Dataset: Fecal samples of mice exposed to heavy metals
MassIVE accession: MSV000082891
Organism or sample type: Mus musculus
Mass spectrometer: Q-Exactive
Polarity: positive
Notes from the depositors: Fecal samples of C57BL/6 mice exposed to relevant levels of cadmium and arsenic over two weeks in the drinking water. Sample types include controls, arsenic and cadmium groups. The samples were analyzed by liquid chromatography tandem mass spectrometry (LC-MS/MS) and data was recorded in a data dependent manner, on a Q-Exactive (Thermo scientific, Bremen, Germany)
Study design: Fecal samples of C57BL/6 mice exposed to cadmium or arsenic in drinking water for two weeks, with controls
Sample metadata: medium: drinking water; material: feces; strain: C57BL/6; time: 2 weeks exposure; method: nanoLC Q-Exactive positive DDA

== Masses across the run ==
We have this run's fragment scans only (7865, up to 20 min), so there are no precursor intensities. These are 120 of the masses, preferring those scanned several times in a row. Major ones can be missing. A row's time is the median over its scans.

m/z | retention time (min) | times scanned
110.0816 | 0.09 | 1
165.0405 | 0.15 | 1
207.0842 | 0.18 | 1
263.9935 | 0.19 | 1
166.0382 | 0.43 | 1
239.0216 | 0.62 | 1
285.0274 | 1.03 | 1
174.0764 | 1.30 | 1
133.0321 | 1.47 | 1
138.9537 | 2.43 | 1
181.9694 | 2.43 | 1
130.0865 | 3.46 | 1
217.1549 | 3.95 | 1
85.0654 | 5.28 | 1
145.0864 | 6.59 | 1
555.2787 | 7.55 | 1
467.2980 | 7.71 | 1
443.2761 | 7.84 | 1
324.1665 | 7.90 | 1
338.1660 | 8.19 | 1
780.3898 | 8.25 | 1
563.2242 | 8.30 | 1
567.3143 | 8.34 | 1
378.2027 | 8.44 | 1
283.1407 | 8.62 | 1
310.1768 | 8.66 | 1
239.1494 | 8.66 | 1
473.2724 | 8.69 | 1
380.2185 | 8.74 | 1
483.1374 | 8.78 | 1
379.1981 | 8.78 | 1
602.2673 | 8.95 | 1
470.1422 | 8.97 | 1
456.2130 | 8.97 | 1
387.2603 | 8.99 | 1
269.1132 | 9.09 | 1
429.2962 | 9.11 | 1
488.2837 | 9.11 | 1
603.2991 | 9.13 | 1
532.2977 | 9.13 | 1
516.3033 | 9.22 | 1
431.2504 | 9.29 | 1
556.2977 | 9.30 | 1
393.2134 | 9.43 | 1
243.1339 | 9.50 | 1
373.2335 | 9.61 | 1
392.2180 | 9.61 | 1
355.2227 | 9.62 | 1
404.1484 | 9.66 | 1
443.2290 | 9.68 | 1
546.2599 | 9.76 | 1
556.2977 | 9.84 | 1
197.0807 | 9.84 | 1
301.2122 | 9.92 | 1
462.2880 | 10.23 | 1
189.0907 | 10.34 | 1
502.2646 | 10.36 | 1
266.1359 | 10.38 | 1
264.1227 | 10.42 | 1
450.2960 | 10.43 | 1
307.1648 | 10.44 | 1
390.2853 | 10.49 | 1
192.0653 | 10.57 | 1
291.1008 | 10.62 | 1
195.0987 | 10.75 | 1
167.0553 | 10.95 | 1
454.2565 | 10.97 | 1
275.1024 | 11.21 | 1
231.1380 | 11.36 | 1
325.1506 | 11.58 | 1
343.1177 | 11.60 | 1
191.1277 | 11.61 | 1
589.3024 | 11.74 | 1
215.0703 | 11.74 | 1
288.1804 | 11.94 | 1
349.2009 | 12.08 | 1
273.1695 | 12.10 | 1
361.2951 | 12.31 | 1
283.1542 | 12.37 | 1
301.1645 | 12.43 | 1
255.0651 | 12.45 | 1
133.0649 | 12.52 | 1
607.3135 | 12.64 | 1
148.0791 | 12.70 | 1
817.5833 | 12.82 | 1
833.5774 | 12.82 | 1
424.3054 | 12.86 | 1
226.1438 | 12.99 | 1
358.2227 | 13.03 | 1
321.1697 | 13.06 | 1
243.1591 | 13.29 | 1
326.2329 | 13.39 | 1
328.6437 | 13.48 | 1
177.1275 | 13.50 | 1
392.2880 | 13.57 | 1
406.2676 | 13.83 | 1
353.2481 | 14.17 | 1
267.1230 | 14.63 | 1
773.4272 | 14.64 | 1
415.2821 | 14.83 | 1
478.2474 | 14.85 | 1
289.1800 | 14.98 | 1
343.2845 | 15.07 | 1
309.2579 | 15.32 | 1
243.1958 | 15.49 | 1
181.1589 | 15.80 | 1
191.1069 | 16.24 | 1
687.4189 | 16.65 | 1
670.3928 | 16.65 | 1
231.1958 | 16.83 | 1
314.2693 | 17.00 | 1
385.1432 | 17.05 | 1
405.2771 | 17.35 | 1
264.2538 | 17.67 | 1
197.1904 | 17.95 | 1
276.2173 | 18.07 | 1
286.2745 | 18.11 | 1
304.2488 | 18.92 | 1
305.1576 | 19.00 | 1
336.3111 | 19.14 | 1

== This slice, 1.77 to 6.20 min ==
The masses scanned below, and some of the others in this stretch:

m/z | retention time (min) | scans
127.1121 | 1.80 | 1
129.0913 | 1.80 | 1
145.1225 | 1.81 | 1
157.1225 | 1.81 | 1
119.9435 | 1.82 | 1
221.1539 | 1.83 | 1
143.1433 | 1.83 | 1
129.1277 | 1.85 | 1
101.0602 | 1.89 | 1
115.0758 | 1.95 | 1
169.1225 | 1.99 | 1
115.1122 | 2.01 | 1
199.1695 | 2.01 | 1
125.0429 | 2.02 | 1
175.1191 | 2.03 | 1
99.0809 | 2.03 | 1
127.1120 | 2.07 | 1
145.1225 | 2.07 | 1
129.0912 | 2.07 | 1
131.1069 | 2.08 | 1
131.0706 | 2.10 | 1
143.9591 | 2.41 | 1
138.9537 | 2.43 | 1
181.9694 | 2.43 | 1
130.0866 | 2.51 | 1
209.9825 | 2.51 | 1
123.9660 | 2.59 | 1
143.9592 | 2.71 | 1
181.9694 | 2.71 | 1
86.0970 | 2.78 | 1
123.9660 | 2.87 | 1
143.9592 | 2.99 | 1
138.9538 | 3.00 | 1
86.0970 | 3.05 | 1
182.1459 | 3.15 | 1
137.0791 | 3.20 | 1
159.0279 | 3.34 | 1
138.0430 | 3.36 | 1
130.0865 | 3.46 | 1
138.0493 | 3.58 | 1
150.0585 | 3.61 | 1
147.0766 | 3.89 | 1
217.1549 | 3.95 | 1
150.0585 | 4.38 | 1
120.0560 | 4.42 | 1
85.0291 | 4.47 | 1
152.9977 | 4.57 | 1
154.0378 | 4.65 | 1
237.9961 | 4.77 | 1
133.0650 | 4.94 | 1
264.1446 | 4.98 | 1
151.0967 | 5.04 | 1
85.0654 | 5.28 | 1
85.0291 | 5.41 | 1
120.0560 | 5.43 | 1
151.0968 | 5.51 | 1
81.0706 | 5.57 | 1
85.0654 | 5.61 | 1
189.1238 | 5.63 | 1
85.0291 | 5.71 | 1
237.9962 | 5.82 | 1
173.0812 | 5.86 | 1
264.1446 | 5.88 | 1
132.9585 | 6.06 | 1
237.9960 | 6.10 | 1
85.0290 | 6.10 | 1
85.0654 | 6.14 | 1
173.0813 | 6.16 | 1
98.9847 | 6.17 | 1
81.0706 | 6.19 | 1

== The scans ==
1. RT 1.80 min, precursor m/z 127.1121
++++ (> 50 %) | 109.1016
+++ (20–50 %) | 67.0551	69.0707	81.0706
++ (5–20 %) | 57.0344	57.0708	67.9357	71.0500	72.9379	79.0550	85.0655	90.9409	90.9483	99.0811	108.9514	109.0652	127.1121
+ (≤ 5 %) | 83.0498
The ion is C8H15O+. Estimated probability 1.00.
Assigned peaks: m/z 127.1121 C8H15O+ (precursor); m/z 109.1016 C8H13+; m/z 99.0811 C6H11O+; m/z 85.0655 C5H9O+; m/z 83.0498 C5H7O+; m/z 81.0706 C6H9+; m/z 79.0550 C6H7+; m/z 71.0500 C4H7O+; m/z 69.0707 C5H9+; m/z 67.0551 C5H7+; m/z 57.0708 C4H9+; m/z 57.0344 C3H5O+

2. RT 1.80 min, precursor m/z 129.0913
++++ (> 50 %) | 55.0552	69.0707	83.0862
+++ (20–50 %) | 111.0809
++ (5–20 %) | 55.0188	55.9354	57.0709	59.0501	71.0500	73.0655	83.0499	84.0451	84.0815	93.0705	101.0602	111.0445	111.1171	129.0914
Ion C7H13O2+, likely [M+H]+ of C7H12O2; structure open. Estimated probability 0.91.
Assigned peaks: m/z 129.0914 C7H13O2+ (precursor); m/z 111.0809 C7H11O+; m/z 101.0602 C5H9O2+; m/z 93.0705 C7H9+; m/z 83.0862 C6H11+; m/z 83.0499 C5H7O+; m/z 73.0655 C4H9O+; m/z 71.0500 C4H7O+; m/z 69.0707 C5H9+; m/z 59.0501 C3H7O+; m/z 57.0709 C4H9+; m/z 55.0552 C4H7+; m/z 55.0188 C3H3O+

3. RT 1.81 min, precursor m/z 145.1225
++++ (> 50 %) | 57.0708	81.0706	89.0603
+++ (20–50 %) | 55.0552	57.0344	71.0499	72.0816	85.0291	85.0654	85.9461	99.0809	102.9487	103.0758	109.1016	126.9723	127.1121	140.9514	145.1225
The ion is C8H17O2+. Estimated probability 1.00.
Assigned peaks: m/z 145.1225 C8H17O2+ (precursor); m/z 127.1121 C8H15O+; m/z 109.1016 C8H13+; m/z 103.0758 C5H11O2+; m/z 99.0809 C6H11O+; m/z 85.0654 C5H9O+; m/z 81.0706 C6H9+; m/z 71.0499 C4H7O+; m/z 57.0708 C4H9+; m/z 57.0344 C3H5O+; m/z 55.0552 C4H7+

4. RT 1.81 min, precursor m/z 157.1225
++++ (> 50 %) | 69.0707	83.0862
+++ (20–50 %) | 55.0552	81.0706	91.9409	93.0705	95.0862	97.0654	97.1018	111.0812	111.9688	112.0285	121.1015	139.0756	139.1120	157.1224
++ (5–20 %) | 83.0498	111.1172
Ion C9H17O2+, likely [M+H]+ of C9H16O2; structure open. Estimated probability 0.99.
Ranked candidates for C9H16O2 [M+H]+: Hept-trans-2-en-1-yl acetate, CCCCC=CCOC(C)=O 0.06; hex-2-en-1-yl propanoate, CCCC=CCOC(=O)CC 0.05; Delta-nonalactone, CCCCC1CCCC(=O)O1 0.05; Allyl hexanoate, C=CCOC(=O)CCCCC 0.03; none of these 0.81
Assigned peaks: m/z 157.1224 C9H17O2+ (precursor); m/z 139.1120 C9H15O+; m/z 121.1015 C9H13+; m/z 111.1172 C8H15+; m/z 111.0812 C7H11O+; m/z 97.1018 C7H13+; m/z 97.0654 C6H9O+; m/z 95.0862 C7H11+; m/z 93.0705 C7H9+; m/z 83.0862 C6H11+; m/z 83.0498 C5H7O+; m/z 81.0706 C6H9+; m/z 69.0707 C5H9+; m/z 55.0552 C4H7+

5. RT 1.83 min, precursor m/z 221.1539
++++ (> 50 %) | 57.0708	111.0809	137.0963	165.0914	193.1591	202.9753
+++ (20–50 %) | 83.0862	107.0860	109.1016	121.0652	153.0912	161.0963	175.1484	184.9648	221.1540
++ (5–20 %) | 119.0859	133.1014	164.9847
The ion is C14H21O2+. Estimated probability 1.00.
Assigned peaks: m/z 221.1540 C14H21O2+ (precursor); m/z 193.1591 C13H21O+; m/z 175.1484 C13H19+; m/z 165.0914 C10H13O2+; m/z 161.0963 C11H13O+; m/z 153.0912 C9H13O2+; m/z 137.0963 C9H13O+; m/z 133.1014 C10H13+; m/z 121.0652 C8H9O+; m/z 119.0859 C9H11+; m/z 111.0809 C7H11O+; m/z 109.1016 C8H13+; m/z 107.0860 C8H11+; m/z 83.0862 C6H11+; m/z 57.0708 C4H9+

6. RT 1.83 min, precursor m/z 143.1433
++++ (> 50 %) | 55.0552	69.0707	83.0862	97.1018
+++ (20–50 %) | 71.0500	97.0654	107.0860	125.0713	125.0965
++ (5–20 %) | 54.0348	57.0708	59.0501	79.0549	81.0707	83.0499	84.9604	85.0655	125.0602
Ion C9H19O+, likely [M+H]+ of C9H18O; structure open. Estimated probability 0.99.
Assigned peaks: m/z 97.1018 C7H13+; m/z 85.0655 C5H9O+; m/z 83.0862 C6H11+; m/z 81.0707 C6H9+; m/z 71.0500 C4H7O+; m/z 69.0707 C5H9+; m/z 59.0501 C3H7O+; m/z 57.0708 C4H9+; m/z 55.0552 C4H7+

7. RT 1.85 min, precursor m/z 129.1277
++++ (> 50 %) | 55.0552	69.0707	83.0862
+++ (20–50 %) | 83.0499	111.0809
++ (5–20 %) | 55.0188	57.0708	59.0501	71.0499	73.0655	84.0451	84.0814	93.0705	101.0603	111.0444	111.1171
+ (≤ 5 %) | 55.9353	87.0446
Ion C8H17O+, likely [M+H]+ of C8H16O; structure open. Estimated probability 0.96.
Ranked candidates for C8H16O [M+H]+: 1-Octen-3-ol, C=CC(O)CCCCC 0.11; 3,4-dimethylhexanal, CCC(C)C(C)CC=O 0.03; none of these 0.86
Assigned peaks: m/z 111.1171 C8H15+; m/z 83.0862 C6H11+; m/z 73.0655 C4H9O+; m/z 71.0499 C4H7O+; m/z 69.0707 C5H9+; m/z 59.0501 C3H7O+; m/z 57.0708 C4H9+; m/z 55.0552 C4H7+

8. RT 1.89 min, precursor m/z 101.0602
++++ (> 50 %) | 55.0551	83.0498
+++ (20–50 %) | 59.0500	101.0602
Ion C5H9O2+, likely [M+H]+ of C5H8O2; structure open. Estimated probability 0.95.
Ranked candidates for C5H8O2 [M+H]+: 5-valerolactone, O=C1CCCCO1 0.47; pent-2-enoic acid, CCC=CC(=O)O 0.09; 4-ethyloxetan-2-one, CCC1CC(=O)O1 0.05; none of these 0.39
Assigned peaks: m/z 101.0602 C5H9O2+ (precursor); m/z 83.0498 C5H7O+; m/z 59.0500 C3H7O+; m/z 55.0551 C4H7+

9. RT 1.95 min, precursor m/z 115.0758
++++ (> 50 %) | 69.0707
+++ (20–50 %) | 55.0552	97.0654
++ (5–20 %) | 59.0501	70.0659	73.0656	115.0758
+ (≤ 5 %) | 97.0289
Ion C6H11O2+, likely [M+H]+ of C6H10O2; structure open. Estimated probability 0.99. Class: Lactones.
Assigned peaks: m/z 115.0758 C6H11O2+ (precursor); m/z 97.0654 C6H9O+; m/z 73.0656 C4H9O+; m/z 69.0707 C5H9+; m/z 59.0501 C3H7O+; m/z 55.0552 C4H7+

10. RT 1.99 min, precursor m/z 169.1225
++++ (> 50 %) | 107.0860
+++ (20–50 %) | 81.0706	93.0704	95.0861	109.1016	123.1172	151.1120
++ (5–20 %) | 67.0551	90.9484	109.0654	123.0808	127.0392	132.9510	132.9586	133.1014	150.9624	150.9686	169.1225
Ion C10H17O2+, likely [M+H]+ of C10H16O2; structure open. Estimated probability 0.97.
Assigned peaks: m/z 169.1225 C10H17O2+ (precursor); m/z 151.1120 C10H15O+; m/z 133.1014 C10H13+; m/z 123.1172 C9H15+; m/z 123.0808 C8H11O+; m/z 109.1016 C8H13+; m/z 109.0654 C7H9O+; m/z 107.0860 C8H11+; m/z 95.0861 C7H11+; m/z 93.0704 C7H9+; m/z 81.0706 C6H9+; m/z 67.0551 C5H7+

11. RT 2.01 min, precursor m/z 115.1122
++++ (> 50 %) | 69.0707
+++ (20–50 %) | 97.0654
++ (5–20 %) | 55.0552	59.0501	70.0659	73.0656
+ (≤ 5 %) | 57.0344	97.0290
Ion C7H15O+, likely [M+H]+ of C7H14O; structure open. Estimated probability 0.94.
Assigned peaks: m/z 73.0656 C4H9O+; m/z 69.0707 C5H9+; m/z 59.0501 C3H7O+; m/z 55.0552 C4H7+

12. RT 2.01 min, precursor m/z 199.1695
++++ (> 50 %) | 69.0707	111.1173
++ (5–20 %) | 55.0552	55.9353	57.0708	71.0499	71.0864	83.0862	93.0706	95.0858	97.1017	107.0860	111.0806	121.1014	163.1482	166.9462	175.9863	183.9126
The ion is C12H23O2+. Estimated probability 1.00.
Assigned peaks: m/z 163.1482 C12H19+; m/z 121.1014 C9H13+; m/z 111.1173 C8H15+; m/z 111.0806 C7H11O+; m/z 107.0860 C8H11+; m/z 97.1017 C7H13+; m/z 95.0858 C7H11+; m/z 93.0706 C7H9+; m/z 83.0862 C6H11+; m/z 71.0864 C5H11+; m/z 71.0499 C4H7O+; m/z 69.0707 C5H9+; m/z 57.0708 C4H9+; m/z 55.0552 C4H7+

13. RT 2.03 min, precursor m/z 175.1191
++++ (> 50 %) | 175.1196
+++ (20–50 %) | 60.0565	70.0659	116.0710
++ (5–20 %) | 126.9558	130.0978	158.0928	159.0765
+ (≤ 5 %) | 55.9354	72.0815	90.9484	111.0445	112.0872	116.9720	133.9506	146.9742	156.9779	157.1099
[M+H]+ of C6H14N4O2. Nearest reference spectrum Arginine, N=C(N)NCCCC(N)C(=O)O; the fit is partial, so an isomer is as likely.
Assigned peaks: m/z 175.1196 C6H15N4O2+ (precursor); m/z 158.0928 C6H12N3O2+; m/z 157.1099 C6H13N4O+; m/z 130.0978 C5H12N3O+; m/z 116.0710 C5H10NO2+; m/z 112.0872 C5H10N3+; m/z 72.0815 C4H10N+; m/z 70.0659 C4H8N+

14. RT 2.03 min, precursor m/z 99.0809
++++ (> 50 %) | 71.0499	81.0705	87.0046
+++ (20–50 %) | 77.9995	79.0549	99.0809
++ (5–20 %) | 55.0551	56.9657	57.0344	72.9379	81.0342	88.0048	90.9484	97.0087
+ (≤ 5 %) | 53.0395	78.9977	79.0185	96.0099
The ion is C6H11O+. Estimated probability 0.92.
Assigned peaks: m/z 99.0809 C6H11O+ (precursor); m/z 81.0705 C6H9+; m/z 71.0499 C4H7O+; m/z 57.0344 C3H5O+; m/z 55.0551 C4H7+

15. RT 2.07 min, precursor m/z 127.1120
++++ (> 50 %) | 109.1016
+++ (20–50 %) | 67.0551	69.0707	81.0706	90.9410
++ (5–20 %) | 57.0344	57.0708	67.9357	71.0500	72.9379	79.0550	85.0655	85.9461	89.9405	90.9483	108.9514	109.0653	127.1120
The ion is C8H15O+. Estimated probability 1.00.
Assigned peaks: m/z 127.1120 C8H15O+ (precursor); m/z 109.1016 C8H13+; m/z 85.0655 C5H9O+; m/z 81.0706 C6H9+; m/z 79.0550 C6H7+; m/z 71.0500 C4H7O+; m/z 69.0707 C5H9+; m/z 67.0551 C5H7+; m/z 57.0708 C4H9+; m/z 57.0344 C3H5O+

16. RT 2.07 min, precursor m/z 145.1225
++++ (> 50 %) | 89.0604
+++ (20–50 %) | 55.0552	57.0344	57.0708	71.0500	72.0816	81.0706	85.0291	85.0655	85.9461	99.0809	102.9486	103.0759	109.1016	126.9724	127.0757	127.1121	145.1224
Ion C8H17O2+, likely [M+H]+ of C8H16O2; structure open. Estimated probability 0.98.
Ranked candidates for C8H16O2 [M+H]+: octanoate, CCCCCCCC(=O)O 0.25; 5-Methylheptanoic acid, CCC(C)CCCC(=O)O 0.05; none of these 0.70
Assigned peaks: m/z 145.1224 C8H17O2+ (precursor); m/z 127.1121 C8H15O+; m/z 109.1016 C8H13+; m/z 103.0759 C5H11O2+; m/z 99.0809 C6H11O+; m/z 85.0655 C5H9O+; m/z 81.0706 C6H9+; m/z 71.0500 C4H7O+; m/z 57.0708 C4H9+; m/z 57.0344 C3H5O+; m/z 55.0552 C4H7+

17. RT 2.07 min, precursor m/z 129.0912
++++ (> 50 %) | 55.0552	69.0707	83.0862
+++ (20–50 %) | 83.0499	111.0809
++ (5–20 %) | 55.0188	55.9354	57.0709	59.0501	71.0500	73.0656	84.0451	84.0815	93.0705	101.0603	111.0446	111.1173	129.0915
Ion C7H13O2+, likely [M+H]+ of C7H12O2; structure open. Estimated probability 0.90.
Assigned peaks: m/z 129.0915 C7H13O2+ (precursor); m/z 111.0809 C7H11O+; m/z 101.0603 C5H9O2+; m/z 93.0705 C7H9+; m/z 83.0862 C6H11+; m/z 83.0499 C5H7O+; m/z 73.0656 C4H9O+; m/z 71.0500 C4H7O+; m/z 69.0707 C5H9+; m/z 59.0501 C3H7O+; m/z 57.0709 C4H9+; m/z 55.0552 C4H7+; m/z 55.0188 C3H3O+

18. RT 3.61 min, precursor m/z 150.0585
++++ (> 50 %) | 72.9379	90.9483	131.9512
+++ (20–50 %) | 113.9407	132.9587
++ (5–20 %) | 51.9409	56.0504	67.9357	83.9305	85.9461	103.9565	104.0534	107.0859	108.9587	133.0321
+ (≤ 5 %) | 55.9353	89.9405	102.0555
The ion is C5H12NO2S+. Some main peaks are unassigned, so the spectrum may be mixed.

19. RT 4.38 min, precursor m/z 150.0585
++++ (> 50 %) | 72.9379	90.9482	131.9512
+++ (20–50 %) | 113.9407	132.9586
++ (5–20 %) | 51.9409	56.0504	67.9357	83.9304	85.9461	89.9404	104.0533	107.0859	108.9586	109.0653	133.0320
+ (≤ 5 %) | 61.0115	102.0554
The ion is C5H12NO2S+. Some main peaks are unassigned, so the spectrum may be mixed.

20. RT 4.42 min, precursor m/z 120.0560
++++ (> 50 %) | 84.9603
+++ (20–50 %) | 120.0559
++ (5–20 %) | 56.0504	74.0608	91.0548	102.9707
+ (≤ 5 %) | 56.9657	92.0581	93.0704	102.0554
Tentative composition C6H6N3+. Some main peaks are unassigned, so the spectrum may be mixed.

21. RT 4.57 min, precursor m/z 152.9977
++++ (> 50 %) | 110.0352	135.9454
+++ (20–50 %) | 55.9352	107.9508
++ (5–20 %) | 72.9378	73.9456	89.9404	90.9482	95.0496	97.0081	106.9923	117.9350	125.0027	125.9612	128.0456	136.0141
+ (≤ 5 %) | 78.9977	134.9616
Reads as iron adduct ion (FeC4H10ONa+). Estimated probability 0.97.

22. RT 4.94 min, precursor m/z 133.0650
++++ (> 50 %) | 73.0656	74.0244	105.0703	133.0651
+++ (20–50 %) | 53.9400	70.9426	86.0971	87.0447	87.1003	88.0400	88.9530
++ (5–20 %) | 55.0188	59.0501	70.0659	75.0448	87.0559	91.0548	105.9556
Losses from the precursor: CO to 105.0703, C2H2O to 91.0548, C6H6 to 55.0188. Fragments with one fitting formula: 105.0703 C8H9+, 91.0548 C7H7+, 86.0971 C5H12N+, 70.0659 C4H8N+, 59.0501 C3H7O+, 55.0188 C3H3O+. Often a marker: 91.0548 (benzyl or tropylium), 86.0971 (leucine or isoleucine immonium); isomers are possible.

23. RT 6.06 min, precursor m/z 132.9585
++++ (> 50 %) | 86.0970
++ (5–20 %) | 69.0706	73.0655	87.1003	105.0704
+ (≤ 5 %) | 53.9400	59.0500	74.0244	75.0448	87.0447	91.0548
Not annotated.

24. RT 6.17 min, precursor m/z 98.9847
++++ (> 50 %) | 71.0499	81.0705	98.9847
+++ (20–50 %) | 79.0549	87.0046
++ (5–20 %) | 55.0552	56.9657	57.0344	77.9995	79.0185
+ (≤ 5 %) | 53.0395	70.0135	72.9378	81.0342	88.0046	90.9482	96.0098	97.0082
Unknown.

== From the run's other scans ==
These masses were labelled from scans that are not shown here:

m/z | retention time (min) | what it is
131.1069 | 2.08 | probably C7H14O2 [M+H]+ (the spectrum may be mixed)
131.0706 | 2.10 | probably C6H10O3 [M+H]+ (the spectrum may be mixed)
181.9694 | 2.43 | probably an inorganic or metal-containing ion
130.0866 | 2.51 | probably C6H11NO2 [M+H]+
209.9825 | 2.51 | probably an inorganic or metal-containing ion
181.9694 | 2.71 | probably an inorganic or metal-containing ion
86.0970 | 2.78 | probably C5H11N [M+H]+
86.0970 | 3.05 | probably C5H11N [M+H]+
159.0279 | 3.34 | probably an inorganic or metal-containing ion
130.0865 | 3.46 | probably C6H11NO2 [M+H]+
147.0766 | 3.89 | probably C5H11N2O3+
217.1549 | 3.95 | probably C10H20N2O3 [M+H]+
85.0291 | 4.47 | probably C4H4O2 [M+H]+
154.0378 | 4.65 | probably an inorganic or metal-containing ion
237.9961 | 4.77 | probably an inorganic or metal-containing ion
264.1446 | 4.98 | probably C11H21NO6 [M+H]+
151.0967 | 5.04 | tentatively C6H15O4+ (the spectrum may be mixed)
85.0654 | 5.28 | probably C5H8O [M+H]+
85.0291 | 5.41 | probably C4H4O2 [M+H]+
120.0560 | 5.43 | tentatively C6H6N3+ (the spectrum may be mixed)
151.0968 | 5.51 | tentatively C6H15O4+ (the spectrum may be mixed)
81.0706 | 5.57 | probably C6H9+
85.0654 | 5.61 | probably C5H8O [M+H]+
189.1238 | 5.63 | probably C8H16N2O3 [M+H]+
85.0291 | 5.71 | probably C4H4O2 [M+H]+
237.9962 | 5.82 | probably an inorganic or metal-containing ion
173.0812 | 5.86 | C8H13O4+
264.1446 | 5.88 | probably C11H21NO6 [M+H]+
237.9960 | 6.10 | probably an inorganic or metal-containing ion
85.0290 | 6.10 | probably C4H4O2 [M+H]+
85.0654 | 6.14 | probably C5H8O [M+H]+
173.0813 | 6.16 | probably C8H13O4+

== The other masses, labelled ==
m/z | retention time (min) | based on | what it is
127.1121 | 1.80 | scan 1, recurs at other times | C8H15O+ (perhaps background, or a peak's tail)
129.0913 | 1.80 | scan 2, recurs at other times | probably C7H12O2 [M+H]+ (perhaps background, or a peak's tail)
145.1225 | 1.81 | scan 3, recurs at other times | C8H17O2+ (perhaps background, or a peak's tail)
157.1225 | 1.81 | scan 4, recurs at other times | probably C9H16O2 [M+H]+ (perhaps background, or a peak's tail)
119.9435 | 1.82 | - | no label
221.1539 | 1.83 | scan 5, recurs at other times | C14H21O2+ (perhaps background, or a peak's tail)
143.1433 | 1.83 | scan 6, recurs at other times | probably C9H18O [M+H]+ (perhaps background, or a peak's tail)
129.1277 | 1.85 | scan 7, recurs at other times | probably C8H16O [M+H]+ (perhaps background, or a peak's tail)
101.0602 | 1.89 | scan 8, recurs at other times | probably C5H8O2 [M+H]+ (perhaps background, or a peak's tail)
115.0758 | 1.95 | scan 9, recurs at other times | probably C6H10O2 [M+H]+ (perhaps background, or a peak's tail)
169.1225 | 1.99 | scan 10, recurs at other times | probably C10H16O2 [M+H]+ (perhaps background, or a peak's tail)
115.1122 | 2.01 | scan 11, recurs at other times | probably C7H14O [M+H]+ (perhaps background, or a peak's tail)
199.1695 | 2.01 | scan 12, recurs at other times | C12H23O2+ (perhaps background, or a peak's tail)
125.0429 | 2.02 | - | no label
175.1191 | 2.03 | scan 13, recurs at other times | tentatively Arginine or an isomer, C6H14N4O2 [M+H]+ (perhaps background, or a peak's tail)
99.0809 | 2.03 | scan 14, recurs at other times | C6H11O+ (perhaps background, or a peak's tail)
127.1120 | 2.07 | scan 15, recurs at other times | C8H15O+ (perhaps background, or a peak's tail)
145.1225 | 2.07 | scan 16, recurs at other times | probably C8H16O2 [M+H]+ (perhaps background, or a peak's tail)
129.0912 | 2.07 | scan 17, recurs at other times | probably C7H12O2 [M+H]+ (perhaps background, or a peak's tail)
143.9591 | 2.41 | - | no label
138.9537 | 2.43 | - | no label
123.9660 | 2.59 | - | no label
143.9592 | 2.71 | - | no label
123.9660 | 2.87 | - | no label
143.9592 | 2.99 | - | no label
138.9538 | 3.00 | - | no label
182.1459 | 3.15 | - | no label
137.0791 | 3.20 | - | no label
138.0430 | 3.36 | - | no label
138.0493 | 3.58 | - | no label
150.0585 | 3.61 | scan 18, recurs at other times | probably C5H12NO2S+ (the spectrum may be mixed) (perhaps background, or a peak's tail)
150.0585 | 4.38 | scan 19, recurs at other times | probably C5H12NO2S+ (the spectrum may be mixed) (perhaps background, or a peak's tail)
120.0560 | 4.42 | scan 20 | tentatively C6H6N3+ (the spectrum may be mixed)
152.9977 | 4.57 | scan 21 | probably an iron adduct ion
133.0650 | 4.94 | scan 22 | no label
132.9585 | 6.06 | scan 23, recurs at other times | no label (perhaps background, or a peak's tail)
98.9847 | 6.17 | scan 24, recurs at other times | no label (perhaps background, or a peak's tail)
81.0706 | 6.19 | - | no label